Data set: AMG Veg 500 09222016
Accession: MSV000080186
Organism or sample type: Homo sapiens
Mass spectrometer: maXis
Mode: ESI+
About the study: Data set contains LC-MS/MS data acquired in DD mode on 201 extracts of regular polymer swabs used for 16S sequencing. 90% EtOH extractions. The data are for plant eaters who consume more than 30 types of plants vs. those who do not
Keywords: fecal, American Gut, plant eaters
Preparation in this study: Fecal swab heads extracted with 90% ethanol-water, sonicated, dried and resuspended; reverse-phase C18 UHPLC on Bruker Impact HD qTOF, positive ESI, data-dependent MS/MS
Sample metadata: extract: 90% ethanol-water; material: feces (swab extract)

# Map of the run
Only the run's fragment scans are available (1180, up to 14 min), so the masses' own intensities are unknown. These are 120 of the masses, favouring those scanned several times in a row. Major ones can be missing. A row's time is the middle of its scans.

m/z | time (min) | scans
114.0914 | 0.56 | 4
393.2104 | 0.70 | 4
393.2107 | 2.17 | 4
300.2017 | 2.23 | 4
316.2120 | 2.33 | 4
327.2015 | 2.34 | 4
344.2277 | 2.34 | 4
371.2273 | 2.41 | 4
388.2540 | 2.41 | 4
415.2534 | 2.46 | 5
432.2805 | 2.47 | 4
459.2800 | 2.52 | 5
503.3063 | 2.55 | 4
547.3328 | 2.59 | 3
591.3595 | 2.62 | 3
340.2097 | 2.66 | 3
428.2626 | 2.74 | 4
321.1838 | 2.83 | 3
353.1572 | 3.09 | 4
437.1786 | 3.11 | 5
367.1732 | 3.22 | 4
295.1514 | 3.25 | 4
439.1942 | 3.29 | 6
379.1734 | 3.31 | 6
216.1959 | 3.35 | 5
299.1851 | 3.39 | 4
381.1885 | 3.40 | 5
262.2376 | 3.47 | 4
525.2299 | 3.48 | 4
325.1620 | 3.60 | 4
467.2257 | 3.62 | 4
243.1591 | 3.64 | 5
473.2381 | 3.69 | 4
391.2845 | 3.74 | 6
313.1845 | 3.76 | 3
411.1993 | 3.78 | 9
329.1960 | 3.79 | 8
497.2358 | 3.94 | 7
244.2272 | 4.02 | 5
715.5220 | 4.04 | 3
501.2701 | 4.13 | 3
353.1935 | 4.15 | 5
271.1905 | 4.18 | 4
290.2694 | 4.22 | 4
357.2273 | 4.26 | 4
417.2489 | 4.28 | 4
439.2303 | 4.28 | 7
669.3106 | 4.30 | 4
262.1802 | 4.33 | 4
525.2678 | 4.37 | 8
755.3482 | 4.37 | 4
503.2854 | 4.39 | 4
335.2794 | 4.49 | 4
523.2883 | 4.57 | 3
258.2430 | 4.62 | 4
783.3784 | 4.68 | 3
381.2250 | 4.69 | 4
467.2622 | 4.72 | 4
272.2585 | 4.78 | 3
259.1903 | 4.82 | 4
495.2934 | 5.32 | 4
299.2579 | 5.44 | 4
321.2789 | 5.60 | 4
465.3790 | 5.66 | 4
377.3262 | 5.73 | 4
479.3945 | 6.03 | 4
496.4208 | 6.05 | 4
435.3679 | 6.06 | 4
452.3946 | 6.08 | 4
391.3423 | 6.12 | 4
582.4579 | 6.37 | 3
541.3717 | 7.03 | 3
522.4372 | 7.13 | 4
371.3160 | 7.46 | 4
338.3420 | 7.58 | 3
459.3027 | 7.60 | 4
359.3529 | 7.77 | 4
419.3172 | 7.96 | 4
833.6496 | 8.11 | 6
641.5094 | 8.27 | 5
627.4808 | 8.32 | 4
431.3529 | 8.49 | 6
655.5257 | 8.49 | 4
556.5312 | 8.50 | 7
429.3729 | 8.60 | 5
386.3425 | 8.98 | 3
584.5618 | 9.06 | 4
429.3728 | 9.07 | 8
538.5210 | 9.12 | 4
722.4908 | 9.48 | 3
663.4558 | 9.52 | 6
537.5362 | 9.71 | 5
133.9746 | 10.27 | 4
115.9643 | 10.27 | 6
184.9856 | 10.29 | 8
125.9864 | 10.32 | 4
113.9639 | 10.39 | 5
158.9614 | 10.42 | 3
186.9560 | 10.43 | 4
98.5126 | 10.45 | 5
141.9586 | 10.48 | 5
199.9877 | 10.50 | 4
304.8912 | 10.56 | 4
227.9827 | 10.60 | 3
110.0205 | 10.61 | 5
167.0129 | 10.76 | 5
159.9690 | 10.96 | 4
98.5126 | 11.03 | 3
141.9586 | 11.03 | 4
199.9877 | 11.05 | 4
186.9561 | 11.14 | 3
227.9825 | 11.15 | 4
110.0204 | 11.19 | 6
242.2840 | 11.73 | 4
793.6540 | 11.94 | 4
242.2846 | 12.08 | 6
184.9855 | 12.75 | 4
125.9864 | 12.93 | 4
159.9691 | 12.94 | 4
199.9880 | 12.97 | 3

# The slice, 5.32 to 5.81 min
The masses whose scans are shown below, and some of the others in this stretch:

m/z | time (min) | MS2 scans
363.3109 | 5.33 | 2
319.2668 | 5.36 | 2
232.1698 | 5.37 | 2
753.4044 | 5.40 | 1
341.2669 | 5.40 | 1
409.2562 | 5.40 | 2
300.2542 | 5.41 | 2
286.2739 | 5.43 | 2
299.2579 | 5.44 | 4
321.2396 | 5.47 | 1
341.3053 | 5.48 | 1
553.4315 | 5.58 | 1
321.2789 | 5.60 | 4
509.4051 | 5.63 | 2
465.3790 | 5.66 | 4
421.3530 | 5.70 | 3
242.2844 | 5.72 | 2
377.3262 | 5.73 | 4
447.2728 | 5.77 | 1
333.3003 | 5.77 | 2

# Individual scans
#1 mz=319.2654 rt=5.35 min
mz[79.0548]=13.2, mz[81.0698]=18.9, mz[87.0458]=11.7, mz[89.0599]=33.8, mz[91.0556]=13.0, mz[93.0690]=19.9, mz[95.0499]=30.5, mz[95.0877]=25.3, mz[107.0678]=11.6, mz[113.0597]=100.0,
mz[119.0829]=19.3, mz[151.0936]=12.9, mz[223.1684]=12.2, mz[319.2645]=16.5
Low-mass fragments fit 95.0499 C6H7O+, 93.0690 C7H9+, 89.0599 C4H9O2+, 81.0698 C6H9+, 79.0548 C6H7+. Often a marker: 89.0599 (polyethylene glycol unit); isomers are possible. Formula: undetermined. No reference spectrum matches.

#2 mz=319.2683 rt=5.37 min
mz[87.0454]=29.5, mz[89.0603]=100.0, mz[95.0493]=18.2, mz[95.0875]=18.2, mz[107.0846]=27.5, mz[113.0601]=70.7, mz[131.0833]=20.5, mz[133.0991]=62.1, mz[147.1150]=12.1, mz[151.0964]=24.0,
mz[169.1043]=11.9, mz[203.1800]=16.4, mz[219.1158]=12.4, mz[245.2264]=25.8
Low-mass fragments fit 113.0601 C6H9O2+, 89.0603 C4H9O2+. Often a marker: 89.0603 (polyethylene glycol unit); isomers are possible. Formula: undetermined. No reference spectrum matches.

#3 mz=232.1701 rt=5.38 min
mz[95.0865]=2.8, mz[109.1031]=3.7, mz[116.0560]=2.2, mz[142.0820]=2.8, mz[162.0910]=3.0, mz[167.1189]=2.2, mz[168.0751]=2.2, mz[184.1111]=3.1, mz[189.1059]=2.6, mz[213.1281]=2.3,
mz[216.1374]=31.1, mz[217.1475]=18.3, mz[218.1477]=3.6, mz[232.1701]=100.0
Ion formula C15H22NO+; adduct and structure open.
Annotated peaks: 232.1701 C15H22NO+ precursor; 217.1475 C14H19NO+•; 216.1374 C14H18NO+; 162.0910 C10H12NO+; 95.0865 C7H11+

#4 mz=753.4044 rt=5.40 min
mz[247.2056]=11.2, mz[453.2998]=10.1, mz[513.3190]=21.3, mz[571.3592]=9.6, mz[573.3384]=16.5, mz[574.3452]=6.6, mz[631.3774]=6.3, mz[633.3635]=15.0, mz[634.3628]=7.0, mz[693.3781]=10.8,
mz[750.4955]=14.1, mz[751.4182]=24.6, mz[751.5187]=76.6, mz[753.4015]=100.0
Formula: undetermined. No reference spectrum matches.

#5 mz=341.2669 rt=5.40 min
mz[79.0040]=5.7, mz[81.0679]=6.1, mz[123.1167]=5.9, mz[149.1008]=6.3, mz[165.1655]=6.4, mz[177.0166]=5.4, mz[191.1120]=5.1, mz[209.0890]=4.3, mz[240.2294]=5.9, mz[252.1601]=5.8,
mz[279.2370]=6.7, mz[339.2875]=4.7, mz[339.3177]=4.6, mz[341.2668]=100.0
Ion formula C18H38NaO4+; adduct and structure open. This ion alone may not settle the call.

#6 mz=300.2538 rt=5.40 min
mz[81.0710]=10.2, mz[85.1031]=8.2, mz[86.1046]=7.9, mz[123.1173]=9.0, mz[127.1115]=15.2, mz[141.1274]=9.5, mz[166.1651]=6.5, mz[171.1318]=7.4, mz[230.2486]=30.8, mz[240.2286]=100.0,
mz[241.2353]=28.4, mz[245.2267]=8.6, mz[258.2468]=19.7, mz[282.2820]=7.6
Ion formula C17H34NO3+; adduct and structure open. Much of the strong signal is not assigned to this ion.

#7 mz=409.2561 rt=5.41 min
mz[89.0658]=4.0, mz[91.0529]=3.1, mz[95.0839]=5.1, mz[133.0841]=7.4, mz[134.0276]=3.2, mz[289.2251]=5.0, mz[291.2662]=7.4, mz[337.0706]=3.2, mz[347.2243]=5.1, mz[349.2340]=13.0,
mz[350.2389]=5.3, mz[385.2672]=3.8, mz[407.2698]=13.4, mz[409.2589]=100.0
Tentative composition C21H38NaO6+. This scan alone may not settle the call.

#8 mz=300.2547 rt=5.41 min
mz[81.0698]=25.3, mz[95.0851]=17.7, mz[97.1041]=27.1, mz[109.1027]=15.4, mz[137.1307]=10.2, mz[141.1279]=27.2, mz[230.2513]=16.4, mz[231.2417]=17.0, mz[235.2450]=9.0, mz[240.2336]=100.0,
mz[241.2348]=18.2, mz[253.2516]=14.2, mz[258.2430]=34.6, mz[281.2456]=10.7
Tentative composition C17H34NO3+.
Annotated peaks: 258.2430 C15H32NO2+; 240.2336 C15H30NO+; 141.1279 C9H17O+; 95.0851 C7H11+; 81.0698 C6H9+

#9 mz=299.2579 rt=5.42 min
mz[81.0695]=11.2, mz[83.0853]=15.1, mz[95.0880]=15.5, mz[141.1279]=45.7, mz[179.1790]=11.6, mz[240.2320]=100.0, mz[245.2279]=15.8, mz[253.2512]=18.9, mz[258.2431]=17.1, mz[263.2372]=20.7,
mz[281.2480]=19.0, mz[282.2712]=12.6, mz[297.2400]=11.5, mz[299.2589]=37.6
Ion formula C18H35O3+; adduct and structure open. This scan alone may not settle the call.

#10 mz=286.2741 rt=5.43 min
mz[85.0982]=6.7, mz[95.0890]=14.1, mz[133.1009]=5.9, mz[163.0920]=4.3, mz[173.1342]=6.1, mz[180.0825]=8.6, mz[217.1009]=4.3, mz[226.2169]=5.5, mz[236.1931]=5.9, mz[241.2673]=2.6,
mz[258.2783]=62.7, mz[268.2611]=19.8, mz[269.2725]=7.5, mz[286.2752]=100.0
Ion formula C17H36NO2+; adduct and structure open. This scan alone may not settle the call.
Annotated peaks: 286.2752 C17H36NO2+ precursor; 258.2783 C16H36NO+; 226.2169 C14H28NO+; 133.1009 C10H13+

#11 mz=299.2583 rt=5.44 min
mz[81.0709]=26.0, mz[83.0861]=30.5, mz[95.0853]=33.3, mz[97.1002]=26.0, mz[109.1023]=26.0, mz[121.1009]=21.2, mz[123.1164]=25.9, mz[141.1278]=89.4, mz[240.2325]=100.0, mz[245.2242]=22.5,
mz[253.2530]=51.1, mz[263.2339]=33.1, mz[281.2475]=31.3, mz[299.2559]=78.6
Neutral losses: H2O to 281.2475, CH2O2 to 253.2530. Low-mass fragments fit 141.1278 C9H17O+, 123.1164 C9H15+, 95.0853 C7H11+, 83.0861 C6H11+. Formula: undetermined. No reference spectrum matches.

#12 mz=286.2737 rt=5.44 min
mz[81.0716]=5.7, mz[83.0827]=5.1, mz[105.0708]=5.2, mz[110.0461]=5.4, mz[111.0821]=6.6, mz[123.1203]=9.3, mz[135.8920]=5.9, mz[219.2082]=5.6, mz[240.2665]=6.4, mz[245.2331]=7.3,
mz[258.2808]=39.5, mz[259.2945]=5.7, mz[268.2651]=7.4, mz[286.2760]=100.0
Ion formula C17H36NO2+; adduct and structure open.

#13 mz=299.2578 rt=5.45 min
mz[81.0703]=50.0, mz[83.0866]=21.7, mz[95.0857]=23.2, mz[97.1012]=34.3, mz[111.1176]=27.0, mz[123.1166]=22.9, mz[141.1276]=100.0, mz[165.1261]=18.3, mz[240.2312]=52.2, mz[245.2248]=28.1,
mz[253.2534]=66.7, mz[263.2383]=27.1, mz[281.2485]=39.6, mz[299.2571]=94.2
Likely formula C18H34O3 ([M+H]+, ion C18H35O3+).
Ranked candidates for C18H34O3 [M+H]+: 10-Oxooctadecanoic acid, CCCCCCCCC(=O)CCCCCCCCC(=O)O 0.26; FA 18:1+1O, CCCCCCCCC1OC1CCCCCCCC(=O)O 0.05; other 0.69
Annotated peaks: 299.2571 C18H35O3+ precursor; 281.2485 C18H33O2+; 263.2383 C18H31O+; 253.2534 C17H33O+; 141.1276 C9H17O+; 123.1166 C9H15+; 111.1176 C8H15+; 97.1012 C7H13+; 95.0857 C7H11+; 83.0866 C6H11+; 81.0703 C6H9+

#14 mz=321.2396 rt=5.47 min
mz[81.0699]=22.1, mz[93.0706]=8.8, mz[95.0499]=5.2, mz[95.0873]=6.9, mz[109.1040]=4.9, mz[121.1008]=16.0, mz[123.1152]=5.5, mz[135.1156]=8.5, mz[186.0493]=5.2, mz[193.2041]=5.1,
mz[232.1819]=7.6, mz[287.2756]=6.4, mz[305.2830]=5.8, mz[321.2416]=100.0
Elutes with scan 13, and the two masses fit one molecule, C18H34O3, as [M+H]+ there and [M+Na]+ here. The ion is then C18H34NaO3+.

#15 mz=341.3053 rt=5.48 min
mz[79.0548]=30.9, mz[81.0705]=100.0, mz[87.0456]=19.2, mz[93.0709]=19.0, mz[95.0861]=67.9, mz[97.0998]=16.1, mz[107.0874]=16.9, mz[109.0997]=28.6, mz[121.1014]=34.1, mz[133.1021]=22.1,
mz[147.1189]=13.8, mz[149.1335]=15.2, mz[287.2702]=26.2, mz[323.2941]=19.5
Likely formula C21H40O3 ([M+H]+, ion C21H41O3+).
Annotated peaks: 323.2941 C21H39O2+; 149.1335 C11H17+; 133.1021 C10H13+; 121.1014 C9H13+; 95.0861 C7H11+; 93.0709 C7H9+; 81.0705 C6H9+; 79.0548 C6H7+

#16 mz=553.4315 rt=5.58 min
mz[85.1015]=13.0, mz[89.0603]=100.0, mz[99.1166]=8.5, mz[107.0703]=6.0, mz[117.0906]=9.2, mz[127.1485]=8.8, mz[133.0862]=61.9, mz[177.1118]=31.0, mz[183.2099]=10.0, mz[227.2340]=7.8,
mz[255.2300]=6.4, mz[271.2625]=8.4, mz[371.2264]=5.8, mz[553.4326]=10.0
Likely formula C29H60O9 ([M+H]+, ion C29H61O9+). Likely class: Organooxygen compounds.
Ranked candidates for C29H60O9 [M+H]+: CCCCCCCCCCCCCOCCOCCOCCOCCOCCOCCOCCOCCO 0.19; CC(C)CCCCCCCCCCOCCOCCOCCOCCOCCOCCOCCOCCO 0.05; other 0.76
Annotated peaks: 553.4326 C29H61O9+ precursor; 371.2264 C16H35O9+; 271.2625 C17H35O2+; 183.2099 C13H27+; 177.1118 C8H17O4+; 133.0862 C6H13O3+; 127.1485 C9H19+; 117.0906 C6H13O2+; 107.0703 C4H11O3+; 99.1166 C7H15+; 89.0603 C4H9O2+; 85.1015 C6H13+

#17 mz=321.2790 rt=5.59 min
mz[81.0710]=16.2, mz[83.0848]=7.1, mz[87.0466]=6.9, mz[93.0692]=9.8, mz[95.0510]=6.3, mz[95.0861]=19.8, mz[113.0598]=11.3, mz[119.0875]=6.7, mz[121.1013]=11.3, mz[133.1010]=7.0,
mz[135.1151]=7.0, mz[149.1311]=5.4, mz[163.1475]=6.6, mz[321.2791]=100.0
Ion formula C21H37O2+; adduct and structure open.
Annotated peaks: 321.2791 C21H37O2+ precursor; 163.1475 C12H19+; 133.1010 C10H13+; 121.1013 C9H13+; 113.0598 C6H9O2+; 95.0861 C7H11+; 93.0692 C7H9+; 83.0848 C6H11+

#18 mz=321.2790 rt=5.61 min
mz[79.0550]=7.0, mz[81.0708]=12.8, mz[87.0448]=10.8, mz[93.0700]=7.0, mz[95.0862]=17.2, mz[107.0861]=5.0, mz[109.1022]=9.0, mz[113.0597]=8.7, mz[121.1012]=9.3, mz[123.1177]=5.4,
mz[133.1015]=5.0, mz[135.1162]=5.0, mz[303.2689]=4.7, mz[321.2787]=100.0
Tentatively the lipid FA 21:3 (C21H36O2, [M+H]+).
Annotated peaks: 321.2787 C21H37O2+ precursor; 303.2689 C21H35O+; 135.1162 C10H15+; 133.1015 C10H13+; 123.1177 C9H15+; 121.1012 C9H13+; 113.0597 C6H9O2+; 109.1022 C8H13+; 107.0861 C8H11+; 95.0862 C7H11+; 93.0700 C7H9+; 87.0448 C4H7O2+; 81.0708 C6H9+; 79.0550 C6H7+

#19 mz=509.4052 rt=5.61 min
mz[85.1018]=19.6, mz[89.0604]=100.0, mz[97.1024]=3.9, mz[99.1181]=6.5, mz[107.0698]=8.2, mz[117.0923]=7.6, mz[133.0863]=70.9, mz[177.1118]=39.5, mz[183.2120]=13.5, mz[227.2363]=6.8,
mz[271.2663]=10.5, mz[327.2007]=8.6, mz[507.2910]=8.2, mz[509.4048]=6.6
Likely formula C27H56O8 ([M+H]+, ion C27H57O8+). Likely class: Organooxygen compounds.
Ranked candidates for C27H56O8 [M+H]+: CCCCCCCCCCCCCOCCOCCOCCOCCOCCOCCOCCO 0.13; CC(C)CCCCCCCCCCOCCOCCOCCOCCOCCOCCOCCO 0.09; other 0.78
Annotated peaks: 509.4048 C27H57O8+ precursor; 327.2007 C14H31O8+; 227.2363 C15H31O+; 107.0698 C4H11O3+; 85.1018 C6H13+

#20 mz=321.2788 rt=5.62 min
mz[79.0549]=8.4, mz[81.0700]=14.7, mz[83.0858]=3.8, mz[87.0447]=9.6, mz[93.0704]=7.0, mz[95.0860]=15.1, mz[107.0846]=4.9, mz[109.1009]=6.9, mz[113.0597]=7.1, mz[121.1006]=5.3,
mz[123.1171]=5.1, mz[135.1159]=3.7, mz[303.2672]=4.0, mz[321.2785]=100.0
Ion formula C21H37O2+; adduct and structure open.
Annotated peaks: 321.2785 C21H37O2+ precursor; 303.2672 C21H35O+; 123.1171 C9H15+; 121.1006 C9H13+; 113.0597 C6H9O2+; 109.1009 C8H13+; 107.0846 C8H11+; 95.0860 C7H11+; 93.0704 C7H9+; 87.0447 C4H7O2+; 83.0858 C6H11+; 81.0700 C6H9+; 79.0549 C6H7+

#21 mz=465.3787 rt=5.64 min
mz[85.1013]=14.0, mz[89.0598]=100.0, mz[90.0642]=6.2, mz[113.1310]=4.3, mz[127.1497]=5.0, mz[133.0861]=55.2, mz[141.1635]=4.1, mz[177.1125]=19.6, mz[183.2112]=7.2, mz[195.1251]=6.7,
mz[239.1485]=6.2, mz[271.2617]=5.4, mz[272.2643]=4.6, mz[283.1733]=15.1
Likely formula C25H52O7 ([M+H]+, ion C25H53O7+). Likely class: Organooxygen compounds.
Annotated peaks: 239.1485 C10H23O6+; 183.2112 C13H27+; 141.1635 C10H21+; 85.1013 C6H13+

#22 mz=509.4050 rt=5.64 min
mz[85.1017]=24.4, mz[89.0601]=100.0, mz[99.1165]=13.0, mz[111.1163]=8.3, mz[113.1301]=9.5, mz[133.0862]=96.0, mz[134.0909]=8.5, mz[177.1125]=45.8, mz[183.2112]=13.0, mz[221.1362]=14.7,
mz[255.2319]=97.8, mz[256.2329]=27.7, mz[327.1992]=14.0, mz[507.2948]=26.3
Likely formula C27H56O8 ([M+H]+, ion C27H57O8+). Likely class: Organooxygen compounds.
Ranked candidates for C27H56O8 [M+H]+: CCCCCCCCCCCCCOCCOCCOCCOCCOCCOCCOCCO 0.20; CC(C)CCCCCCCCCCOCCOCCOCCOCCOCCOCCOCCO 0.05; other 0.75
Annotated peaks: 255.2319 C16H31O2+; 183.2112 C13H27+; 111.1163 C8H15+; 99.1165 C7H15+; 85.1017 C6H13+

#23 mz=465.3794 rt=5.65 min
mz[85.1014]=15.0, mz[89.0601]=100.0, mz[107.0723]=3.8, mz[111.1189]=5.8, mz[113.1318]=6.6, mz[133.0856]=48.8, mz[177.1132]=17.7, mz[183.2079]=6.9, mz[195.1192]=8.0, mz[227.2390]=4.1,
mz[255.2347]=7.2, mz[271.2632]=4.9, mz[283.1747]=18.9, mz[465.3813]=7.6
Likely formula C25H52O7 ([M+H]+, ion C25H53O7+). Likely class: Organooxygen compounds.
Annotated peaks: 465.3813 C25H53O7+ precursor; 283.1747 C12H27O7+; 271.2632 C17H35O2+; 113.1318 C8H17+; 85.1014 C6H13+

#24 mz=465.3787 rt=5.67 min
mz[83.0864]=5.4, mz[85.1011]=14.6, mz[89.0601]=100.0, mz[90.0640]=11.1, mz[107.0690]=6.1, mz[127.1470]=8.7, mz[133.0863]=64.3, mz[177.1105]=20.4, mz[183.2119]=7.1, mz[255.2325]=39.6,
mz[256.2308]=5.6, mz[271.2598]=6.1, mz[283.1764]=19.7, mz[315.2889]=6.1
Likely formula C25H52O7 ([M+H]+, ion C25H53O7+). Likely class: Organooxygen compounds.
Annotated peaks: 315.2889 C19H39O3+; 283.1764 C12H27O7+; 255.2325 C16H31O2+; 183.2119 C13H27+; 85.1011 C6H13+; 83.0864 C6H11+

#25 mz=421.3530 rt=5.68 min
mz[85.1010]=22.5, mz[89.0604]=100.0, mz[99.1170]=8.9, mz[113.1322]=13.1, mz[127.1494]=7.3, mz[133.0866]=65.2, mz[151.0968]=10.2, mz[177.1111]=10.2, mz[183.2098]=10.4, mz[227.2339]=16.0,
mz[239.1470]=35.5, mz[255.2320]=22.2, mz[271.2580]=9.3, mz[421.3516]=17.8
Likely formula C23H48O6 ([M+H]+, ion C23H49O6+). Likely class: Organooxygen compounds.
Ranked candidates for C23H48O6 [M+H]+: 2-[2-[2-[2-(2-tridecoxyethoxy)ethoxy]ethoxy]ethoxy]ethanol, CCCCCCCCCCCCCOCCOCCOCCOCCOCCO 0.49; other 0.51
Annotated peaks: 421.3516 C23H49O6+ precursor; 183.2098 C13H27+; 151.0968 C6H15O4+; 113.1322 C8H17+; 99.1170 C7H15+; 85.1010 C6H13+

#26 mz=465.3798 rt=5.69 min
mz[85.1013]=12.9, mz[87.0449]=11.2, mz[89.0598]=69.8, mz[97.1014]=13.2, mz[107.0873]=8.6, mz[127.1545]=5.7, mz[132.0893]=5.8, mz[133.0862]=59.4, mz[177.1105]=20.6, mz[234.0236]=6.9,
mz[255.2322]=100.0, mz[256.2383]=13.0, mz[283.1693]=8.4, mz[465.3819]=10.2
Likely formula C25H52O7 ([M+H]+, ion C25H53O7+). Likely class: Organooxygen compounds.
Ranked candidates for C25H52O7 [M+H]+: CCCCCCCCCCCCCOCCOCCOCCOCCOCCOCCO 0.26; CC(C)CCCCCCCCCCOCCOCCOCCOCCOCCOCCO 0.04; other 0.70
Annotated peaks: 465.3819 C25H53O7+ precursor; 255.2322 C16H31O2+; 97.1014 C7H13+; 87.0449 C4H7O2+; 85.1013 C6H13+

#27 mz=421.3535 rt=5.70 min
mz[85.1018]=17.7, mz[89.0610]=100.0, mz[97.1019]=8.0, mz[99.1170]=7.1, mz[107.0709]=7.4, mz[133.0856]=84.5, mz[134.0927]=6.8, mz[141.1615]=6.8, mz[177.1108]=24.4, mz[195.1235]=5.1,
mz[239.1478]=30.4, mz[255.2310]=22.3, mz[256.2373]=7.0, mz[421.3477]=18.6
Ion formula C23H49O6+; adduct and structure open. This scan alone may not settle the call.

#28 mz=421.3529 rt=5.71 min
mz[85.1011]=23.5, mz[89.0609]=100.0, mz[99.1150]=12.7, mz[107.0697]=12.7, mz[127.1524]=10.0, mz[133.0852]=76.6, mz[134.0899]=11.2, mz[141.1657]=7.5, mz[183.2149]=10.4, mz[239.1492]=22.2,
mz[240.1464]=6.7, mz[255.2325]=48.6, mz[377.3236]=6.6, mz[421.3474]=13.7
Ion formula C23H49O6+; adduct and structure open. This scan alone may not settle the call.

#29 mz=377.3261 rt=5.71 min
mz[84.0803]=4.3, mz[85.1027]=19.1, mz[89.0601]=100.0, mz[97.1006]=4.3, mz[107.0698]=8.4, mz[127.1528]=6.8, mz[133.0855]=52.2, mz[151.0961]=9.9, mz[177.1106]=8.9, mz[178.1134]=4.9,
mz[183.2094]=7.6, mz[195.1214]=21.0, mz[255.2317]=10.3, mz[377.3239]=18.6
Low-mass fragments fit 107.0698 C4H11O3+, 89.0601 C4H9O2+. Often a marker: 89.0601 (polyethylene glycol unit); isomers are possible. Formula candidates: C21H45O5+, score 0.50. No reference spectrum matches.

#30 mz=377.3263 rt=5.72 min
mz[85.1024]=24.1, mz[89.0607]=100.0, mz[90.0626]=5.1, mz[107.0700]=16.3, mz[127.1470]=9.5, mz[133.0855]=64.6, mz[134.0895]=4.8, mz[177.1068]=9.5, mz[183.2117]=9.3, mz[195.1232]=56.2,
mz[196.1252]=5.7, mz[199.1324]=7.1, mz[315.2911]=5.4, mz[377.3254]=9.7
Likely formula C21H44O5 ([M+H]+, ion C21H45O5+). Likely class: Organooxygen compounds.
Ranked candidates for C21H44O5 [M+H]+: 2-[2-[2-(2-tridecoxyethoxy)ethoxy]ethoxy]ethanol, CCCCCCCCCCCCCOCCOCCOCCOCCO 0.43; 2-[2-[2-[2-(11-methyldodecoxy)ethoxy]ethoxy]ethoxy]ethanol, CC(C)CCCCCCCCCCOCCOCCOCCOCCO 0.05; other 0.52
Annotated peaks: 377.3254 C21H45O5+ precursor; 315.2911 C19H39O3+; 199.1324 C11H19O3+; 195.1232 C8H19O5+; 183.2117 C13H27+; 107.0700 C4H11O3+

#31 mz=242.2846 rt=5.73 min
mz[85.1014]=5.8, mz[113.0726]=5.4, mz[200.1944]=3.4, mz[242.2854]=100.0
Ion formula C16H36N+; adduct and structure open.

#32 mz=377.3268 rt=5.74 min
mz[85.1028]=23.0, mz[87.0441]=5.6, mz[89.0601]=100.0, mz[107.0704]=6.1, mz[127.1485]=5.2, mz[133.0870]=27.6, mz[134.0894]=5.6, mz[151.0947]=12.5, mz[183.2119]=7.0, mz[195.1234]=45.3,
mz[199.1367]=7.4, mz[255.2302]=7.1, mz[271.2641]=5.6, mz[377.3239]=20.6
Likely formula C21H44O5 ([M+H]+, ion C21H45O5+). Likely class: Organooxygen compounds.
Ranked candidates for C21H44O5 [M+H]+: 2-[2-[2-(2-tridecoxyethoxy)ethoxy]ethoxy]ethanol, CCCCCCCCCCCCCOCCOCCOCCOCCO 0.43; 2-[2-[2-[2-(11-methyldodecoxy)ethoxy]ethoxy]ethoxy]ethanol, CC(C)CCCCCCCCCCOCCOCCOCCOCCO 0.05; other 0.52
Annotated peaks: 377.3239 C21H45O5+ precursor; 271.2641 C17H35O2+; 195.1234 C8H19O5+; 183.2119 C13H27+; 127.1485 C9H19+; 107.0704 C4H11O3+; 87.0441 C4H7O2+

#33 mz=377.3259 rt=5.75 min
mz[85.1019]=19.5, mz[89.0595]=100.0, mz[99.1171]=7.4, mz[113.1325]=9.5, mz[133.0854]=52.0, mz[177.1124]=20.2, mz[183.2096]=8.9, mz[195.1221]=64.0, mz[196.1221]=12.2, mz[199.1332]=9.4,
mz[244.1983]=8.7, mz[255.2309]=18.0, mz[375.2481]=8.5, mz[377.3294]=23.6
Likely formula C21H44O5 ([M+H]+, ion C21H45O5+). Likely class: Organooxygen compounds.
Ranked candidates for C21H44O5 [M+H]+: 2-[2-[2-(2-tridecoxyethoxy)ethoxy]ethoxy]ethanol, CCCCCCCCCCCCCOCCOCCOCCOCCO 0.43; 2-[2-[2-[2-(11-methyldodecoxy)ethoxy]ethoxy]ethoxy]ethanol, CC(C)CCCCCCCCCCOCCOCCOCCOCCO 0.05; other 0.52
Annotated peaks: 377.3294 C21H45O5+ precursor; 199.1332 C11H19O3+; 195.1221 C8H19O5+; 113.1325 C8H17+; 99.1171 C7H15+; 85.1019 C6H13+

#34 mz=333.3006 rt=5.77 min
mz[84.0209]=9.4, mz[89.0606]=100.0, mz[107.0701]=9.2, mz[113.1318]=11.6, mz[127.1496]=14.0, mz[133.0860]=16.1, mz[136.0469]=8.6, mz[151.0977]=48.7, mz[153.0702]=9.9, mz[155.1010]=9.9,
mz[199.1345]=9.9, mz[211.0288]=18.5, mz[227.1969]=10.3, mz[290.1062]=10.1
Likely formula C19H40O4 ([M+H]+, ion C19H41O4+). Likely class: Organooxygen compounds.
Ranked candidates for C19H40O4 [M+H]+: 2-[2-(2-tridecoxyethoxy)ethoxy]ethanol, CCCCCCCCCCCCCOCCOCCOCCO 0.48; other 0.52
Annotated peaks: 113.1318 C8H17+; 107.0701 C4H11O3+

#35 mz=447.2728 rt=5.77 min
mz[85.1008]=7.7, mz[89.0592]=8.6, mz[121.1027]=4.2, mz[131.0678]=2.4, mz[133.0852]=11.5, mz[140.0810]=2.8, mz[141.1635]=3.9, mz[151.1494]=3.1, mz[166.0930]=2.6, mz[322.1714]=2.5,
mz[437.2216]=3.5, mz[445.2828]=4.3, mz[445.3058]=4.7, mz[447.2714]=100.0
Low-mass fragments fit 141.1635 C10H21+, 89.0592 C4H9O2+, 85.1008 C6H13+. Often a marker: 89.0592 (polyethylene glycol unit); isomers are possible. Formula: undetermined. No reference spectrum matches.

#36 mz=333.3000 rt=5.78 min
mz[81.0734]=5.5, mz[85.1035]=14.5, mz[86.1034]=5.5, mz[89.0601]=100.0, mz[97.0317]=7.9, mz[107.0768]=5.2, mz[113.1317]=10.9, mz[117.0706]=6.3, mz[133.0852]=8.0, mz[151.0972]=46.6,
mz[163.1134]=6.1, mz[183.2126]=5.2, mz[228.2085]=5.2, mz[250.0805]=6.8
Likely formula C19H40O4 ([M+H]+, ion C19H41O4+). Likely class: Organooxygen compounds.
Ranked candidates for C19H40O4 [M+H]+: 2-[2-(2-tridecoxyethoxy)ethoxy]ethanol, CCCCCCCCCCCCCOCCOCCOCCO 0.51; other 0.49
Annotated peaks: 151.0972 C6H15O4+; 113.1317 C8H17+

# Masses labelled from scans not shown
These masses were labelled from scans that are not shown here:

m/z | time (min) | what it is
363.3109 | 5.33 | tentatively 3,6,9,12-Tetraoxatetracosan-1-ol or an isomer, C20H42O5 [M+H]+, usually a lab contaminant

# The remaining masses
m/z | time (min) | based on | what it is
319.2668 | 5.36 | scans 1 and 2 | unlabelled
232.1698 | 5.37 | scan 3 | C15H22NO+
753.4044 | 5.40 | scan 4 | unlabelled
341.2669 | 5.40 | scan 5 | probably C18H38NaO4+
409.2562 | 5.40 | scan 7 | tentatively C21H38NaO6+
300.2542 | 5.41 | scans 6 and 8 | probably C17H34NO3+ (the spectrum may be mixed)
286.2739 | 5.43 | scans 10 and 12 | probably C17H36NO2+
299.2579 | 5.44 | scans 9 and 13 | probably C18H34O3 [M+H]+
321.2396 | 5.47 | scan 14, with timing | probably [M+Na]+ of the molecule that gives 299.2579 (C18H34O3)
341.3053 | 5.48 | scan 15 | probably C21H40O3 [M+H]+
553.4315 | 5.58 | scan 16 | probably C29H60O9 [M+H]+, in a PEG-type series, so probably a contaminant
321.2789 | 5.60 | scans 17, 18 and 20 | tentatively FA 21:3, C21H36O2 [M+H]+
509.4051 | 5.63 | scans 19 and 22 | probably C27H56O8 [M+H]+, in a PEG-type series, so probably a contaminant
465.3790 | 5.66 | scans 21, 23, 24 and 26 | probably C25H52O7 [M+H]+, in a PEG-type series, so probably a contaminant
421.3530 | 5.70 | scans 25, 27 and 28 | probably C23H48O6 [M+H]+, in a PEG-type series, so probably a contaminant
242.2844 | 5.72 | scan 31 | probably C16H36N+
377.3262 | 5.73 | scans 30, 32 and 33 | probably C21H44O5 [M+H]+, in a PEG-type series, so probably a contaminant
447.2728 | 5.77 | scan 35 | unlabelled
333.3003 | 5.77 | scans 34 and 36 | probably C19H40O4 [M+H]+, in a PEG-type series, so probably a contaminant

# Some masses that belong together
- At 5.44 min, 2 masses probably come from one molecule, C18H34O3: 299.2579 [M+H]+ and 321.2396 [M+Na]+.